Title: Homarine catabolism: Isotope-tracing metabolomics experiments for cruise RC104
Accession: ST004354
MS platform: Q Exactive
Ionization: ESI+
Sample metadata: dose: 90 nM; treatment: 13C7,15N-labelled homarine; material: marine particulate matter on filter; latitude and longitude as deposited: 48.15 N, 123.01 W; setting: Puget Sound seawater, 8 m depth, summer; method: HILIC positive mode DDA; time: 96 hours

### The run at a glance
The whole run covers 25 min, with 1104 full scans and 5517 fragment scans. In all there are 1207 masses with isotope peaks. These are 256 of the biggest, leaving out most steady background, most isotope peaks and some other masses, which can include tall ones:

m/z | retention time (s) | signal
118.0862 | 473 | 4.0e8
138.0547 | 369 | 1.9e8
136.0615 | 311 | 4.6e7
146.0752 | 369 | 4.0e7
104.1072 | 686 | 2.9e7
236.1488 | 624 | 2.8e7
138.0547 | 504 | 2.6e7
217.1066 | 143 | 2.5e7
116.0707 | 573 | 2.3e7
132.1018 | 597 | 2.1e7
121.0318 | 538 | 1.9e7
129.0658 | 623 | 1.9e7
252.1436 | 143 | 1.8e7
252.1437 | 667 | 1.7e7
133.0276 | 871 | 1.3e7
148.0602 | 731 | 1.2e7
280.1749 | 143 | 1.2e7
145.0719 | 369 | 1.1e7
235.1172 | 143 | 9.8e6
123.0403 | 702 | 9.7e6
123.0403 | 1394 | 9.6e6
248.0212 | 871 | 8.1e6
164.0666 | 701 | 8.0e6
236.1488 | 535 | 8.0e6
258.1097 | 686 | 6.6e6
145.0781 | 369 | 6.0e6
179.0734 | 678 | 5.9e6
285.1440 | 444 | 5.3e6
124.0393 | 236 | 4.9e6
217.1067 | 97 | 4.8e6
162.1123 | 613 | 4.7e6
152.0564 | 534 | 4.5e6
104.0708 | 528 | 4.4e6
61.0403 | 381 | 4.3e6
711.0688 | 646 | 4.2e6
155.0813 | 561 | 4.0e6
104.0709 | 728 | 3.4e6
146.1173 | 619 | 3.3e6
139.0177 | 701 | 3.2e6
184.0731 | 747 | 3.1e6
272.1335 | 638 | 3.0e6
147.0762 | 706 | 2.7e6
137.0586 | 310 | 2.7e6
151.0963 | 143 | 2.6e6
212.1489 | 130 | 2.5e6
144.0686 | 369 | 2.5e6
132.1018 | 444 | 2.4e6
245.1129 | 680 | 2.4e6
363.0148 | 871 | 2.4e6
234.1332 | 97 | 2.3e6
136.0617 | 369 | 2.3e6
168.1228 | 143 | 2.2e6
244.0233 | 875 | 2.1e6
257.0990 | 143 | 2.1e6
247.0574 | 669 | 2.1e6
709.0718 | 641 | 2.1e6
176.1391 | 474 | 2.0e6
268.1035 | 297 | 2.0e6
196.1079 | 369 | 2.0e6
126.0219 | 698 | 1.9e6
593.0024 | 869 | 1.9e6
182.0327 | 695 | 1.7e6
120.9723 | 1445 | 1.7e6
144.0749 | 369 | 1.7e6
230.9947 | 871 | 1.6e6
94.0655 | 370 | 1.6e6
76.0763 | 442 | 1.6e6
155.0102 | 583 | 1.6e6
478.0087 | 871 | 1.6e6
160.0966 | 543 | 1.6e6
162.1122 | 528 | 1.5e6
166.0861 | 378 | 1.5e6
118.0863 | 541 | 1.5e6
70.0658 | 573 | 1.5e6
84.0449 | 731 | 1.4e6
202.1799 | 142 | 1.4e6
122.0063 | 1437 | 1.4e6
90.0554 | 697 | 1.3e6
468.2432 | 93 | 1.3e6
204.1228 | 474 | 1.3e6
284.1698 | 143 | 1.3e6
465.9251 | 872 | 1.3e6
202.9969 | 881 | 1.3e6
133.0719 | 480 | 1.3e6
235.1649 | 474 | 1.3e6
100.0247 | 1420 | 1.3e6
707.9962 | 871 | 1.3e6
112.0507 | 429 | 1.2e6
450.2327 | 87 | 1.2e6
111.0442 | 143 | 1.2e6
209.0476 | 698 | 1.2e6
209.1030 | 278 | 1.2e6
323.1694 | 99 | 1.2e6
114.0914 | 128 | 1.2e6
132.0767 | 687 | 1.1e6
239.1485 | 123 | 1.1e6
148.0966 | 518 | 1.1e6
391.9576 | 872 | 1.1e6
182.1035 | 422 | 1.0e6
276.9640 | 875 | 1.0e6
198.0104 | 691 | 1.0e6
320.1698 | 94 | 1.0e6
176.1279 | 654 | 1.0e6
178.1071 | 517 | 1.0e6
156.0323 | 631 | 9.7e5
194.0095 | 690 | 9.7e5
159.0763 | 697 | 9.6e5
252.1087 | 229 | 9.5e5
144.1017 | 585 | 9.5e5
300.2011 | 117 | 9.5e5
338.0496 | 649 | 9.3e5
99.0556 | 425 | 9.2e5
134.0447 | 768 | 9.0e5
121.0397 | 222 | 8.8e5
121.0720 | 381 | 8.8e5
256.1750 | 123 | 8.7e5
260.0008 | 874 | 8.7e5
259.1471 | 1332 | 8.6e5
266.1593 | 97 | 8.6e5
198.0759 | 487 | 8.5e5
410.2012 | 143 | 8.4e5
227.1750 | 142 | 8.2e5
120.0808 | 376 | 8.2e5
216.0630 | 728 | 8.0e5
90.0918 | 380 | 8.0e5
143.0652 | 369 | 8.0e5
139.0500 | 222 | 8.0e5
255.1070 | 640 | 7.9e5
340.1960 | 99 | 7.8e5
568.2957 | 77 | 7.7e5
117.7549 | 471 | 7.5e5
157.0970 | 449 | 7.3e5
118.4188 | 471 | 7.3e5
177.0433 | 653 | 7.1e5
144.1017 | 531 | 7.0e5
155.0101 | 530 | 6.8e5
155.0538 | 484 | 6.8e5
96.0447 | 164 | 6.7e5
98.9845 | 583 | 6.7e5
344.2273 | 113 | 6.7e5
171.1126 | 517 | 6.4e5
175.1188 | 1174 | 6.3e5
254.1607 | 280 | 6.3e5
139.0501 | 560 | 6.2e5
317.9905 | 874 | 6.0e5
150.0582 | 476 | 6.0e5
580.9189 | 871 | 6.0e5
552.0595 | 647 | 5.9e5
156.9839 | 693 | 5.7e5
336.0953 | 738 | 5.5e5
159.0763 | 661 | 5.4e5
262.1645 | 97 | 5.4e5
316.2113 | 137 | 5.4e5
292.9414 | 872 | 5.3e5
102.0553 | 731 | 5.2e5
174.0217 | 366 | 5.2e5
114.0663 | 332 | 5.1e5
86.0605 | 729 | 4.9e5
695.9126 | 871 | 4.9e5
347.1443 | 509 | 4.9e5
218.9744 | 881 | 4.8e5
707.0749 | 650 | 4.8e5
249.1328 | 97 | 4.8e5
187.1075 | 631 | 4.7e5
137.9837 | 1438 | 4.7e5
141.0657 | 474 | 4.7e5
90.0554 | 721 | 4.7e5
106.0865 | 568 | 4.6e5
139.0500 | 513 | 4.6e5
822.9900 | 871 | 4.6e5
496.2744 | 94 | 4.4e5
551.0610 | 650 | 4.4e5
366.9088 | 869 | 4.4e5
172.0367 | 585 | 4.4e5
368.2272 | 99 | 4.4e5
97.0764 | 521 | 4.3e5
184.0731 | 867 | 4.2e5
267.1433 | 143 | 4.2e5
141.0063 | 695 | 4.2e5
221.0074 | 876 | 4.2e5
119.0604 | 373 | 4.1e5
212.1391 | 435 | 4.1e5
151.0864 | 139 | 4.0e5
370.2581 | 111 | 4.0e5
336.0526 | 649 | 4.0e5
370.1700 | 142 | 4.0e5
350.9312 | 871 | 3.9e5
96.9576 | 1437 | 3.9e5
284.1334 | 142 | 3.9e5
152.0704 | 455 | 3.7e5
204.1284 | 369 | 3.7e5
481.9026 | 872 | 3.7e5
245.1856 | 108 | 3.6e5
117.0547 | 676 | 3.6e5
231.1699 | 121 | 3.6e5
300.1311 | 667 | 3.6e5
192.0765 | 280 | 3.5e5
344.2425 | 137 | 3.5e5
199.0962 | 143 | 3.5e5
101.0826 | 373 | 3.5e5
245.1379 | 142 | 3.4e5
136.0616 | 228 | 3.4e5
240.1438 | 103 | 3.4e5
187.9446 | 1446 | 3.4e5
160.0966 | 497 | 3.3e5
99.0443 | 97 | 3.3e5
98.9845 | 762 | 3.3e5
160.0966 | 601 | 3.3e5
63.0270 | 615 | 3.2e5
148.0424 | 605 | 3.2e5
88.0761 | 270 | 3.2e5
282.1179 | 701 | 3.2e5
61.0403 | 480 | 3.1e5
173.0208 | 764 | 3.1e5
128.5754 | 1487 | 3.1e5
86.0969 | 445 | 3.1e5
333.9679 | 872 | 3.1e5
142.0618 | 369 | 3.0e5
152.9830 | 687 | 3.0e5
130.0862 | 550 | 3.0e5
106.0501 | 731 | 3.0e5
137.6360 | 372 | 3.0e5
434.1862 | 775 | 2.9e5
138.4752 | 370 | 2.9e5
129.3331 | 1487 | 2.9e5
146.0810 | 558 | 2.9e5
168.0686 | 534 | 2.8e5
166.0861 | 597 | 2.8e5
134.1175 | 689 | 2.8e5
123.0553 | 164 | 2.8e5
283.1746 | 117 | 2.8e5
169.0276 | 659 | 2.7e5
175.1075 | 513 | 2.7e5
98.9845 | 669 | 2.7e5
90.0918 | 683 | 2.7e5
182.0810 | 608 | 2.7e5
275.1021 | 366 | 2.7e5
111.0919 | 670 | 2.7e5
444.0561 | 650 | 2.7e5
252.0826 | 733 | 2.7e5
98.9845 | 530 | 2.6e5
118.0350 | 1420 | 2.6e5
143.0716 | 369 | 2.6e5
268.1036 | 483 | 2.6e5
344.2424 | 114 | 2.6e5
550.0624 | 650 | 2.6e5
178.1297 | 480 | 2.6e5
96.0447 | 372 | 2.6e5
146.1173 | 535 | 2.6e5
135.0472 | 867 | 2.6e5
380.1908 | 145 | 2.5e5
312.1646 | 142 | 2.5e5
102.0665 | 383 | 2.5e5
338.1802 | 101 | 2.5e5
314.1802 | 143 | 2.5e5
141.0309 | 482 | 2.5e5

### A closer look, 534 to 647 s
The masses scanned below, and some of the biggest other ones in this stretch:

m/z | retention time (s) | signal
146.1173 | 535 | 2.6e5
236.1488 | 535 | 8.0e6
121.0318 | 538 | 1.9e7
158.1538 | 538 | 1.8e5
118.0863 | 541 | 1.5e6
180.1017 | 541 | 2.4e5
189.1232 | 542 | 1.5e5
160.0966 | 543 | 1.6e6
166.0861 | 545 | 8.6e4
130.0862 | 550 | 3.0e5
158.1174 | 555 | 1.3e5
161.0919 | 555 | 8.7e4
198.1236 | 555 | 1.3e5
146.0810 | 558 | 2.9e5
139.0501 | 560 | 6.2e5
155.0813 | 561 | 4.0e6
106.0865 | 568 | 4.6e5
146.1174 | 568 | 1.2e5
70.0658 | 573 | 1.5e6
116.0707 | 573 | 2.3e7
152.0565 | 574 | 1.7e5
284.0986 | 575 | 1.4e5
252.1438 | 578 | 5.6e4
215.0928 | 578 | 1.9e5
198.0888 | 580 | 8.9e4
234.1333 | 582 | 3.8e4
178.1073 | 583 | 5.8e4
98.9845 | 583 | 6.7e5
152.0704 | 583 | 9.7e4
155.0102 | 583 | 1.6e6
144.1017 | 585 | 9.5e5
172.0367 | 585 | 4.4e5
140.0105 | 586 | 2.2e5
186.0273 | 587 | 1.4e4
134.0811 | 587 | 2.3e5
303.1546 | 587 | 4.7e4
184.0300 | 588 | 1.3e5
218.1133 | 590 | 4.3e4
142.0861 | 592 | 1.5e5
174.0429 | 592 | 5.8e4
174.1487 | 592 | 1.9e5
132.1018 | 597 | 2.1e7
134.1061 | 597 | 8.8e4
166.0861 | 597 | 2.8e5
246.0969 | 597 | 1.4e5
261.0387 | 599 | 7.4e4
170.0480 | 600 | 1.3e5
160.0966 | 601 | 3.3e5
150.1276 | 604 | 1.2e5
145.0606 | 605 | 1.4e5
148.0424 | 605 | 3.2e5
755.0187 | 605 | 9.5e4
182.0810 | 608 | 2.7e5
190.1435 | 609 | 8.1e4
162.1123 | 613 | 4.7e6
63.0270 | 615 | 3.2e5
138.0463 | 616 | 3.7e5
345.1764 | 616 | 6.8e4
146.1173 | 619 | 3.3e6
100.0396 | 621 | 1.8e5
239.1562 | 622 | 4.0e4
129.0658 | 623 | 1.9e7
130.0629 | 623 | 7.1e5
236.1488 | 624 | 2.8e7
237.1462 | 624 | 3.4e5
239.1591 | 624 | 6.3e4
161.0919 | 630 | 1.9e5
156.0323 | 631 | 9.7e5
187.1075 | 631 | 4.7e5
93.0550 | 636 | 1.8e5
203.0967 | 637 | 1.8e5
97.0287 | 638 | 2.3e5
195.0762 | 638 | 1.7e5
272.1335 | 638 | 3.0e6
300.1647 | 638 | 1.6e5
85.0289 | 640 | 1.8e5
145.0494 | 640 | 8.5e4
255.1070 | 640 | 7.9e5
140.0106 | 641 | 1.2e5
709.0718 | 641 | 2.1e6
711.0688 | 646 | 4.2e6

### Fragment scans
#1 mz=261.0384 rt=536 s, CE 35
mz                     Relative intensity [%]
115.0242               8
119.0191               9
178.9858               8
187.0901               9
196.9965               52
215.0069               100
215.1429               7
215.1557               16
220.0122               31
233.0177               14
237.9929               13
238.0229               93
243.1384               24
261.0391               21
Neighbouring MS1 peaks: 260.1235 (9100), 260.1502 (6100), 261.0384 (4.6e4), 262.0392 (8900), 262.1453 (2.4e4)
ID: No formula scored well. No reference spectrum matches.

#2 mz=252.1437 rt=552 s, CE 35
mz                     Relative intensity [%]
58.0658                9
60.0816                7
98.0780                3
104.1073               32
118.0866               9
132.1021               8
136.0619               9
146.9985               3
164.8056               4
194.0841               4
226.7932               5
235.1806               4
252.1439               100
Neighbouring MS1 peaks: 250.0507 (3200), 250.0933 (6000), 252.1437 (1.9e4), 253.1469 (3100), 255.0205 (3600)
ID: Tentative composition C10H22NO6+.
Assigned peaks: 58.0658 = C3H8N+; 60.0816 = C3H10N+; 104.1073 = C5H14NO+; 118.0866 = C5H12NO2+; 132.1021 = C6H14NO2+; 252.1439 = C10H22NO6+ (precursor)
Structure candidates for C10H22NO6 [M]+, most likely first: C[N+](C)(C)CCOC(=O)C(O)C(O)C(O)CO (in silico) (0.14); none of these (0.86)

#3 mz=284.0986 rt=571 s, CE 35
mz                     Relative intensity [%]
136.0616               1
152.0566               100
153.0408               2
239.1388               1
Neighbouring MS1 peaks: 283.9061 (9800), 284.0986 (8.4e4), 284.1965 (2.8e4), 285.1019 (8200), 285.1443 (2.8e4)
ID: Tentatively Guanosine, Nc1nc2c(ncn2C2OC(CO)C(O)C2O)c(=O)[nH]1 or a related isomer (C10H13N5O5, [M+H]+).
Assigned peaks: 152.0566 = C5H6N5O+
Structure candidates for C10H13N5O5 [M+H]+, most likely first: Guanosine, Nc1nc2c(ncn2C2OC(CO)C(O)C2O)c(=O)[nH]1 (0.16); none of these (0.84)

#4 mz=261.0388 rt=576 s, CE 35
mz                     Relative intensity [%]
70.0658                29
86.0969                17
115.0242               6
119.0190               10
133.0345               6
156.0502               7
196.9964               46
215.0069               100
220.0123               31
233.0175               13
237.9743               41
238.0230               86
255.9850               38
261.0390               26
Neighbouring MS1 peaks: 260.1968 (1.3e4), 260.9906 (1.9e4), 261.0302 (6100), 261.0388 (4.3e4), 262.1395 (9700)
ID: By mass alone: 70.0658 C4H8N+. No formula scored well. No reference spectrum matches.

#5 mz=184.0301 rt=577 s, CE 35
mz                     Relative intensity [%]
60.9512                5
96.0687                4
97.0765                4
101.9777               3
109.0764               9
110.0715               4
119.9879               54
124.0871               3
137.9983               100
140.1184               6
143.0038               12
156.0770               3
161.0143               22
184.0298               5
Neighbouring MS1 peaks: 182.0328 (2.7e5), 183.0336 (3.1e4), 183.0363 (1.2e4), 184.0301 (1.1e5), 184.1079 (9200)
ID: No formula scored well. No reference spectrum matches.

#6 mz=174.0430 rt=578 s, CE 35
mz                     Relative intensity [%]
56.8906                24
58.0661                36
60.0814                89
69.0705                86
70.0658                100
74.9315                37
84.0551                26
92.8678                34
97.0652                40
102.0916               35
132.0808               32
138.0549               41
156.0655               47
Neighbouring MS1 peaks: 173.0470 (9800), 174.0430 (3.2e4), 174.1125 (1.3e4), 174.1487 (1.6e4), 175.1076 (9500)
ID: By mass alone: 97.0652 C6H9O+, 70.0658 C4H8N+, 69.0705 C5H9+. No formula scored well. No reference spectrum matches.

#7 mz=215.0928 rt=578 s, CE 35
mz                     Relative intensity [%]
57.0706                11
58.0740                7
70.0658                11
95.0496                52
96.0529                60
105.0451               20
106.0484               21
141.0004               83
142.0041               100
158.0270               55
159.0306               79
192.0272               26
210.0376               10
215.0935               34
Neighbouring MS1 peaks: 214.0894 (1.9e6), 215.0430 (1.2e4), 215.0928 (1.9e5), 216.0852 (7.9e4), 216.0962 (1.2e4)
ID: Precursor loses C4H8 to 159.0306. By mass alone: 105.0451 C6H5N2+, 95.0496 C6H7O+, 70.0658 C4H8N+. No formula scored well. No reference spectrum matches.

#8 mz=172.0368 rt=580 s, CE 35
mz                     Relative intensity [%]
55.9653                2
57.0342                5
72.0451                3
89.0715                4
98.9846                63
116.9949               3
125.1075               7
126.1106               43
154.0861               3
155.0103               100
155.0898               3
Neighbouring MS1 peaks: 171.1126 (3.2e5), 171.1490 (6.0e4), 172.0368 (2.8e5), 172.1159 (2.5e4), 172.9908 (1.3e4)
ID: Composition C3H11NO5P+; not identified further.
Assigned peaks: 57.0342 = C3H5O+; 98.9846 = H4O4P+; 155.0103 = C3H8O5P+

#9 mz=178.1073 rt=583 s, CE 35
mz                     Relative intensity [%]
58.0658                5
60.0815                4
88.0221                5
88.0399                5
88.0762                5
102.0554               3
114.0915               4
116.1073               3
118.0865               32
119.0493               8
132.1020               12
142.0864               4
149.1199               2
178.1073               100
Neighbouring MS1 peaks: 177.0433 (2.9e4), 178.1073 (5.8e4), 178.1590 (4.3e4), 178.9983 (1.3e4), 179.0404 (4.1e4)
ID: C7H16NO4+; most likely C7H15NO4 as [M+H]+. No structure assigned.
Assigned peaks: 58.0658 = C3H8N+; 60.0815 = C3H10N+; 88.0399 = C3H6NO2+; 88.0762 = C4H10NO+; 102.0554 = C4H8NO2+; 114.0915 = C6H12NO+; 116.1073 = C6H14NO+; 118.0865 = C5H12NO2+; 132.1020 = C6H14NO2+; 142.0864 = C7H12NO2+; 178.1073 = C7H16NO4+ (precursor)
Structure candidates for C7H15NO4 [M+H]+, most likely first: CC(CO)NC(C(=O)O)C(C)O (0.08); CC(NC(C)(C)C(=O)O)C(O)O (0.07); 2-[[(2S)-1,1-dihydroxypropan-2-yl]amino]butanoic acid, CCC(NC(C)C(O)O)C(=O)O (0.04); none of these (0.81)

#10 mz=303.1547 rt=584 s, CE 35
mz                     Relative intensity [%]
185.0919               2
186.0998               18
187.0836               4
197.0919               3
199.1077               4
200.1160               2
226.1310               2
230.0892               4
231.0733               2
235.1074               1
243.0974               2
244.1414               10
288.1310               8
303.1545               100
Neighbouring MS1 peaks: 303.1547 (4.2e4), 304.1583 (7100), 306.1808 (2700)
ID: Tentatively COC1=C(NCC(C)O)CC(O)(CO)CC1=NCC(=O)O or a related isomer (C13H22N2O6, [M+H]+).
Assigned peaks: 185.0919 = C8H13N2O3+; 197.0919 = C9H13N2O3+; 199.1077 = C9H15N2O3+; 231.0733 = C9H13NO6+•; 235.1074 = C12H15N2O3+; 243.0974 = C10H15N2O5+; 303.1545 = C13H23N2O6+ (precursor)

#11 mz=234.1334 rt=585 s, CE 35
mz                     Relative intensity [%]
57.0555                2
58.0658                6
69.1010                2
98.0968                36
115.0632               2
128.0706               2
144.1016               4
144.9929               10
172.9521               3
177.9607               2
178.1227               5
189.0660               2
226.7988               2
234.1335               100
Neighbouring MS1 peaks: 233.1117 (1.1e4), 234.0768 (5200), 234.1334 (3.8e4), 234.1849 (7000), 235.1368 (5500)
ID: Tentative composition C10H20NO5+.
Assigned peaks: 58.0658 = C3H8N+; 98.0968 = C6H12N+; 128.0706 = C6H10NO2+; 144.1016 = C7H14NO2+; 234.1335 = C10H20NO5+ (precursor)

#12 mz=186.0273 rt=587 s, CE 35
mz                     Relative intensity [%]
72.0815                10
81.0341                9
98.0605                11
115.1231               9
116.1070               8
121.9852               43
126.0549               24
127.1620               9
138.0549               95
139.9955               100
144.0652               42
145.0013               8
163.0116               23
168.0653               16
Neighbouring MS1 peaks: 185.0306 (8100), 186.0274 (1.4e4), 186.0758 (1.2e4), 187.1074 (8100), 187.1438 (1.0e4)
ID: By mass alone: 81.0341 C5H5O+. No formula scored well. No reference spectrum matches. The spectrum may be mixed.

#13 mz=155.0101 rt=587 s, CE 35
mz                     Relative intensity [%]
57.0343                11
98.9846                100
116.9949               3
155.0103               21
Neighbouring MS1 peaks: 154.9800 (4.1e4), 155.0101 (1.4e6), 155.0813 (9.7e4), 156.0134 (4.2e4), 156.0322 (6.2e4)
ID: Composition C3H8O5P+; not identified further.
Assigned peaks: 57.0343 = C3H5O+; 98.9846 = H4O4P+; 155.0103 = C3H8O5P+ (precursor)

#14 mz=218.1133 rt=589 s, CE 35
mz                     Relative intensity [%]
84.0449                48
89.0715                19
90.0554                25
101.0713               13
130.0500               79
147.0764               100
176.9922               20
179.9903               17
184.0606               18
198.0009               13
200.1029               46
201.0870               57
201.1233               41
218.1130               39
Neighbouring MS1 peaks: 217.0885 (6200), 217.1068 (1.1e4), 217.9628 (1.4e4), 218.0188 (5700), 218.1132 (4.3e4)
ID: Tentatively Alanyl-l-glutamine, CC(N)C(=O)NC(CCC(N)=O)C(=O)O or a related isomer (C8H15N3O4, [M+H]+).
Assigned peaks: 84.0449 = C4H6NO+; 89.0715 = C3H9N2O+; 90.0554 = C3H8NO2+; 101.0713 = C4H9N2O+; 130.0500 = C5H8NO3+; 147.0764 = C5H11N2O3+; 200.1029 = C8H14N3O3+; 201.0870 = C8H13N2O4+; 218.1130 = C8H16N3O4+ (precursor)

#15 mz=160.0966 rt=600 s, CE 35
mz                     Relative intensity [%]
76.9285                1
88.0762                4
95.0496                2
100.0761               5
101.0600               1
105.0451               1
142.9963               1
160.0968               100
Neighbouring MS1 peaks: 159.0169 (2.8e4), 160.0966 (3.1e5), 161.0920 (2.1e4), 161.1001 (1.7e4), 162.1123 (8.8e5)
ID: Composition C7H14NO3+; not identified further.
Assigned peaks: 88.0762 = C4H10NO+; 95.0496 = C6H7O+; 100.0761 = C5H10NO+; 101.0600 = C5H9O2+; 160.0968 = C7H14NO3+ (precursor)

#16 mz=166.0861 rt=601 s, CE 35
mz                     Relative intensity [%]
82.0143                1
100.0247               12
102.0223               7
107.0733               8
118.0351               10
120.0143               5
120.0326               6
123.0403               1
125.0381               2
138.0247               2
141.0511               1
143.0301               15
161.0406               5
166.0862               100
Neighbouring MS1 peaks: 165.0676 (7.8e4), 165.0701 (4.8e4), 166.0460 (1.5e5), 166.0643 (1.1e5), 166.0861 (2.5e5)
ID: Tentative composition C9H12NO2+. May be an in-source fragment. The spectrum may be mixed.

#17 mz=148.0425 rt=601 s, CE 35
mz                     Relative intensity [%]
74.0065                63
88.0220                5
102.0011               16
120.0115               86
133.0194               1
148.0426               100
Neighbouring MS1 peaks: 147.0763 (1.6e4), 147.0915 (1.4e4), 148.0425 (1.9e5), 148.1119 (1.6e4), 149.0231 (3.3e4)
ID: Composition C5H10NO2S+; not identified further.
Assigned peaks: 74.0065 = C2H4NS+; 88.0220 = C3H6NS+; 102.0011 = C3H4NOS+; 120.0115 = C3H6NO2S+; 148.0426 = C5H10NO2S+ (precursor)

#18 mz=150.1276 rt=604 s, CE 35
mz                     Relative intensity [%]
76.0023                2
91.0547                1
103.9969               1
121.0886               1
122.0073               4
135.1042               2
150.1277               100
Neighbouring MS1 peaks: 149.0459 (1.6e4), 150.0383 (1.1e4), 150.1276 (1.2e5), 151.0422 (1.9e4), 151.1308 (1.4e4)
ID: Composition C10H16N+; not identified further.

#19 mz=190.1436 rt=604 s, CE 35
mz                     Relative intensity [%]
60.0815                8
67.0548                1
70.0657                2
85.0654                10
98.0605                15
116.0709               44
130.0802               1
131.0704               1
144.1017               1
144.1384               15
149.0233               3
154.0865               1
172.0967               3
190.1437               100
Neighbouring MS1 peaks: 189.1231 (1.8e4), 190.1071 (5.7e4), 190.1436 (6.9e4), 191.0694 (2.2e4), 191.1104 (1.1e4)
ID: Composition C9H20NO3+; not identified further.
Assigned peaks: 60.0815 = C3H10N+; 85.0654 = C5H9O+; 98.0605 = C5H8NO+; 116.0709 = C5H10NO2+; 144.1384 = C8H18NO+; 190.1437 = C9H20NO3+ (precursor)

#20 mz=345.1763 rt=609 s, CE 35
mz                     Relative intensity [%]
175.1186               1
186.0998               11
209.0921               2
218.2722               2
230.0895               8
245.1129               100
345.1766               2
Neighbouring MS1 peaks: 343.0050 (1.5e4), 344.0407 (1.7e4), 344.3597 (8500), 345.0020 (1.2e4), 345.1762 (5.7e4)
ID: Tentative composition C14H25N4O6+.
Assigned peaks: 245.1129 = C10H17N2O5+; 345.1766 = C14H25N4O6+ (precursor)

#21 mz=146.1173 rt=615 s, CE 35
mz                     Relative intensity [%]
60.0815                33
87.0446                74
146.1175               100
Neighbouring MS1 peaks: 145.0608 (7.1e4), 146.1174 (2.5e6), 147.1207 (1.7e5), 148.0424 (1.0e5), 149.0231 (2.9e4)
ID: Composition C7H16NO2+; not identified further.
Assigned peaks: 60.0815 = C3H10N+; 87.0446 = C4H7O2+; 146.1175 = C7H16NO2+ (precursor)
Structure candidates for C7H16NO2 [M]+, most likely first: Deoxycarnitine, C[N+](C)(C)CCCC(=O)O (0.41); Acetylcholine, CC(=O)OCC[N+](C)(C)C (0.32); none of these (0.27)

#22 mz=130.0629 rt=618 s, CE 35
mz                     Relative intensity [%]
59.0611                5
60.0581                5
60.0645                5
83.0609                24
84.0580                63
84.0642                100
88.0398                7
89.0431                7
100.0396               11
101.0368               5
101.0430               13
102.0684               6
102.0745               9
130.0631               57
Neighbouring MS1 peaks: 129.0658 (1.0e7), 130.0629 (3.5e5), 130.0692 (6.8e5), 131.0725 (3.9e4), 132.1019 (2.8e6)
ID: Precursor loses CH2O2 to 84.0580. By mass alone: 100.0396 C4H6NO2+, 88.0398 C3H6NO2+, 83.0609 C4H7N2+. No formula scored well. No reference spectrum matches. The spectrum may be mixed.

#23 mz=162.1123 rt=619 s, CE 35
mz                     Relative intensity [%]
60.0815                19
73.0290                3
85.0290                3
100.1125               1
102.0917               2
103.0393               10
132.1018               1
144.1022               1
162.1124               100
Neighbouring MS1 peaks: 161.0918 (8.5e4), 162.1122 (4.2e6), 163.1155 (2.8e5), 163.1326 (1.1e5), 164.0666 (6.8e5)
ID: Composition C7H16NO3+; not identified further. Likely class: Organonitrogen compounds.
Assigned peaks: 60.0815 = C3H10N+; 73.0290 = C3H5O2+; 85.0290 = C4H5O2+; 102.0917 = C5H12NO+; 103.0393 = C4H7O3+; 132.1018 = C6H14NO2+; 162.1124 = C7H16NO3+ (precursor)

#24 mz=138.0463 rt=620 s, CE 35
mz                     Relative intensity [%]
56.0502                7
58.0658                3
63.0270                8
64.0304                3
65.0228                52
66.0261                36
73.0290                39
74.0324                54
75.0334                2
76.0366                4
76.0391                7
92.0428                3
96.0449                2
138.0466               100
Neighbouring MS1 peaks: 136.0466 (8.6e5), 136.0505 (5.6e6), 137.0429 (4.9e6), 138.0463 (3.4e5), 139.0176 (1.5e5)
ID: By mass alone: 76.0391 C2H6NO2+. No formula scored well. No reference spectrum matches.

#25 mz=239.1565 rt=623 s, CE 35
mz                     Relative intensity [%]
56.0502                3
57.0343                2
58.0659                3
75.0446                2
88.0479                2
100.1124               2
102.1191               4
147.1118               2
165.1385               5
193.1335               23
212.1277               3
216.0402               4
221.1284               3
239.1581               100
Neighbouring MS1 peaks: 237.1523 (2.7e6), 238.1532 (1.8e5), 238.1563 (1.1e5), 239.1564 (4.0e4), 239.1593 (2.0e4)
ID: By mass alone: 165.1385 C10H17N2+, 100.1124 C6H14N+. No formula scored well. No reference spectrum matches. The spectrum may be mixed.

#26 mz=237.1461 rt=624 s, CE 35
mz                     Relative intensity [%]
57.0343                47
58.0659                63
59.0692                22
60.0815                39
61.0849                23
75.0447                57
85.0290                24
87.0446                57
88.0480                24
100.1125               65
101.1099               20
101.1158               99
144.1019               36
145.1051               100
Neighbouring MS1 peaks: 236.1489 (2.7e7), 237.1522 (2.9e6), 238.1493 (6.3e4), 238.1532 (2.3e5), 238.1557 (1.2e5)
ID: By mass alone: 144.1019 C7H14NO2+, 100.1125 C6H14N+, 87.0446 C4H7O2+, 85.0290 C4H5O2+, 75.0447 C3H7O2+. No formula scored well. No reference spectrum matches. The spectrum may be mixed.

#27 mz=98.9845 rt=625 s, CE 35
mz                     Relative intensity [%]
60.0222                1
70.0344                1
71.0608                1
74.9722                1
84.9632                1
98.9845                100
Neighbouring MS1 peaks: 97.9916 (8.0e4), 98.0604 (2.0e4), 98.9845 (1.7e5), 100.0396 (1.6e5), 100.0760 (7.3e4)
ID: This mass peaks at the same time as that of scan 8, whose fragments include this mass, so it may be a piece formed before the scan. Without that clue: Composition H4O4P+; not identified further. May be an in-source fragment.

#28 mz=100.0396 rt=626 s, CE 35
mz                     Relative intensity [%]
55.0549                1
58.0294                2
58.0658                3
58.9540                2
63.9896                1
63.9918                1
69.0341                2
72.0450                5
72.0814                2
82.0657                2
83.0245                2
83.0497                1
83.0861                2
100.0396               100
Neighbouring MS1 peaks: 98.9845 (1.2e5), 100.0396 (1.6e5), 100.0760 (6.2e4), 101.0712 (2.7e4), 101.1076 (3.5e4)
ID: Composition C4H6NO2+; not identified further. May be an in-source fragment.

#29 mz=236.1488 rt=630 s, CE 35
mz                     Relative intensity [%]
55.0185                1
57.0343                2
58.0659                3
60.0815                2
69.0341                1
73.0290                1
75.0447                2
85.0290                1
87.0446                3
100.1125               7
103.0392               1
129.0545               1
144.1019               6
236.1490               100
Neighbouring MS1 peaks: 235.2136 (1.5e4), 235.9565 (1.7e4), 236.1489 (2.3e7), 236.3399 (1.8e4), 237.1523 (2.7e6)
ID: Composition C10H22NO5+; not identified further.
Assigned peaks: 55.0185 = C3H3O+; 57.0343 = C3H5O+; 58.0659 = C3H8N+; 60.0815 = C3H10N+; 69.0341 = C4H5O+; 73.0290 = C3H5O2+; 75.0447 = C3H7O2+; 85.0290 = C4H5O2+; 87.0446 = C4H7O2+; 100.1125 = C6H14N+; 103.0392 = C4H7O3+; 129.0545 = C6H9O3+; 144.1019 = C7H14NO2+; 236.1490 = C10H22NO5+ (precursor)

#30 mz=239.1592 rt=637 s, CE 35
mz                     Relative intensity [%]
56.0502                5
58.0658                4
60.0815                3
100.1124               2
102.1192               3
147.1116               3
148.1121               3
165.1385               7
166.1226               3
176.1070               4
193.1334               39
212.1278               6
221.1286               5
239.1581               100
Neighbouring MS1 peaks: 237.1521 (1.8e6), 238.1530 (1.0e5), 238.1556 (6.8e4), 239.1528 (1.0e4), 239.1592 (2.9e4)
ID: By mass alone: 165.1385 C10H17N2+, 148.1121 C10H14N+, 100.1124 C6H14N+. No formula scored well. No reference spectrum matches. The spectrum may be mixed.

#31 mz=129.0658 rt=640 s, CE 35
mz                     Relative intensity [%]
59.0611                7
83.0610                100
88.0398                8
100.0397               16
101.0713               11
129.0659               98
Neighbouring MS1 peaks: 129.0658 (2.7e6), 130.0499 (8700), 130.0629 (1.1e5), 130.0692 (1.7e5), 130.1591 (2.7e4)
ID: C5H9N2O2+; most likely C5H8N2O2 as [M+H]+. No structure assigned.
Assigned peaks: 59.0611 = C2H7N2+; 83.0610 = C4H7N2+; 88.0398 = C3H6NO2+; 100.0397 = C4H6NO2+; 101.0713 = C4H9N2O+; 129.0659 = C5H9N2O2+ (precursor)
Structure candidates for C5H8N2O2 [M+H]+, most likely first: 1,2,5,6-tetrahydropyrimidine-6-carboxylic acid, O=C(O)C1CC=NCN1 (0.10); 1,2,3,6-tetrahydropyrazine-2-carboxylic acid, O=C(O)C1CN=CCN1 (0.08); none of these (0.82)

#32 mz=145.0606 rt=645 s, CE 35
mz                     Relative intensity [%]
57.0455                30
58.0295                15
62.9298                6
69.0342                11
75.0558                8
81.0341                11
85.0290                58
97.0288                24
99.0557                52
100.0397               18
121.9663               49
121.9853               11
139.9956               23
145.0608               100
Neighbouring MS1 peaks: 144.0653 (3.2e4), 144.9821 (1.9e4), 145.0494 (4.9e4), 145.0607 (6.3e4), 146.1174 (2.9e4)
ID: Composition C5H9N2O3+; not identified further.
Assigned peaks: 57.0455 = C2H5N2+; 58.0295 = C2H4NO+; 69.0342 = C4H5O+; 75.0558 = C2H7N2O+; 85.0290 = C4H5O2+; 99.0557 = C4H7N2O+; 100.0397 = C4H6NO2+; 145.0608 = C5H9N2O3+ (precursor)

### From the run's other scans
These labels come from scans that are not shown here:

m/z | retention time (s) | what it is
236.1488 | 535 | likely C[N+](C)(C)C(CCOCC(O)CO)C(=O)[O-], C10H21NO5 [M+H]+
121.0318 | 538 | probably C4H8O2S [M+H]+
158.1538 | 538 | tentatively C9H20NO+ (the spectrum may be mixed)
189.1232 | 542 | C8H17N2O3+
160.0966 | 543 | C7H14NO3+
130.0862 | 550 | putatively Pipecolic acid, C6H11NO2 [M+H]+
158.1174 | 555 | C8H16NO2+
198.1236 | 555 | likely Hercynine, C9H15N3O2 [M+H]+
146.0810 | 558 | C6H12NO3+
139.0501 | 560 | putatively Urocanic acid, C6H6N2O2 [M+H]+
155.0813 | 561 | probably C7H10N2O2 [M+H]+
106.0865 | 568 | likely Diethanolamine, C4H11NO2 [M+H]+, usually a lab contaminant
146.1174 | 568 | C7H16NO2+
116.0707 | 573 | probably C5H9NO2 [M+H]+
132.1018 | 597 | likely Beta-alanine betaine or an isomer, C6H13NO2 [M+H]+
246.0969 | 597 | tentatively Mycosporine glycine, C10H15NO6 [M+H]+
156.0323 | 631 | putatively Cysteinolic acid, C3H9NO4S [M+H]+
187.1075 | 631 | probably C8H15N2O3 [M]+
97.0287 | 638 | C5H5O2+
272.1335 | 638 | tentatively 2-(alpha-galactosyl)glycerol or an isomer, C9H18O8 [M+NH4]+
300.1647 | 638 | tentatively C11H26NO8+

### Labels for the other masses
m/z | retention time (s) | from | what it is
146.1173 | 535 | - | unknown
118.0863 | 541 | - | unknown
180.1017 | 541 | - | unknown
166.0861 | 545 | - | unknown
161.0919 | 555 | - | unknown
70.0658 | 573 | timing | probably [M+H-2H2O]+ of the molecule that gives 106.0865 (likely Diethanolamine), usually a lab contaminant
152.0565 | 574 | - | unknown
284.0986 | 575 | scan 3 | tentatively Guanosine or an isomer, C10H13N5O5 [M+H]+
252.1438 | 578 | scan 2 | tentatively C10H22NO6+
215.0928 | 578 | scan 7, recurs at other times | unknown (perhaps background, or a peak's tail)
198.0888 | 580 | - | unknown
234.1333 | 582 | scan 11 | tentatively C10H20NO5+
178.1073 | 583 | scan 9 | probably C7H15NO4 [M+H]+
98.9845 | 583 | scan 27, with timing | H4O4P+, probably an in-source fragment of the molecule that gives 155.0102 (C3H8O5P+)
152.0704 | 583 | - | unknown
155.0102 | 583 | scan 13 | C3H8O5P+
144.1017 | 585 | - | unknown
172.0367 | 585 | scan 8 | C3H11NO5P+
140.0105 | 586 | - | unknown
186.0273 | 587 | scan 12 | unknown
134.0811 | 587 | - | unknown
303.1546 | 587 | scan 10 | tentatively COC1=C(NCC(C)O)CC(O)(CO)CC1=NCC(=O)O or an isomer, C13H22N2O6 [M+H]+
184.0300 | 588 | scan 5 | unknown
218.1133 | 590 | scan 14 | tentatively Alanyl-l-glutamine or an isomer, C8H15N3O4 [M+H]+
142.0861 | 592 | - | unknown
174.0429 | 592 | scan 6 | unknown
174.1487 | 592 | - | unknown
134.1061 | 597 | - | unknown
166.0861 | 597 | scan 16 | tentatively C9H12NO2+ (the spectrum may be mixed)
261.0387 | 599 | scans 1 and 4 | unknown
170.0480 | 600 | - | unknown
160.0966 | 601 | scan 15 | C7H14NO3+
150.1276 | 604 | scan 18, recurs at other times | probably C10H16N+ (perhaps background, or a peak's tail)
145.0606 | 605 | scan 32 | C5H9N2O3+
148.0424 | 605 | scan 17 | C5H10NO2S+
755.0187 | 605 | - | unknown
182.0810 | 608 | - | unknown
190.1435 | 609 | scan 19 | C9H20NO3+
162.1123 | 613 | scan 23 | C7H16NO3+
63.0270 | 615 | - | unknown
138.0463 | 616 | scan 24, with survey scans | probably an isotope peak of 135.0472
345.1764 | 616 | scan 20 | tentatively C14H25N4O6+
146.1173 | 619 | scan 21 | C7H16NO2+
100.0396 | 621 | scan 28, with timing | C4H6NO2+, probably an in-source fragment of the molecule that gives 129.0658 (C5H8N2O2)
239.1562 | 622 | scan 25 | unknown
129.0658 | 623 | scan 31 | probably C5H8N2O2 [M+H]+
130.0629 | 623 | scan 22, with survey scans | probably an isotope peak of 129.0658
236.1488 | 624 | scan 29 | C10H22NO5+
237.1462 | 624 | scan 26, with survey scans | probably an isotope peak of 236.1488
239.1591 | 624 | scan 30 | unknown
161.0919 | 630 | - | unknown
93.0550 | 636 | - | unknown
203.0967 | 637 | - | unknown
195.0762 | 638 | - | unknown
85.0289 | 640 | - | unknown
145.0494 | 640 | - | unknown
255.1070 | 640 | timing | probably [M+H]+ of the molecule that gives 272.1335 (tentatively 2-(alpha-galactosyl)glycerol or an isomer)
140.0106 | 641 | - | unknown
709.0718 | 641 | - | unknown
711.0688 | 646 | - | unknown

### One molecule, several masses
- At 568 s, 2 masses probably come from one molecule, likely Diethanolamine (C4H11NO2), usually a lab contaminant: 106.0865 [M+H]+ and 70.0658 [M+H-2H2O]+.
- At 623 s, 2 masses probably come from one molecule, C5H8N2O2: 129.0658 [M+H]+ and 100.0396 fragment.
- At 638 s, 2 masses probably come from one molecule, tentatively 2-(alpha-galactosyl)glycerol or an isomer (C9H18O8): 272.1335 [M+NH4]+ and 255.1070 [M+H]+.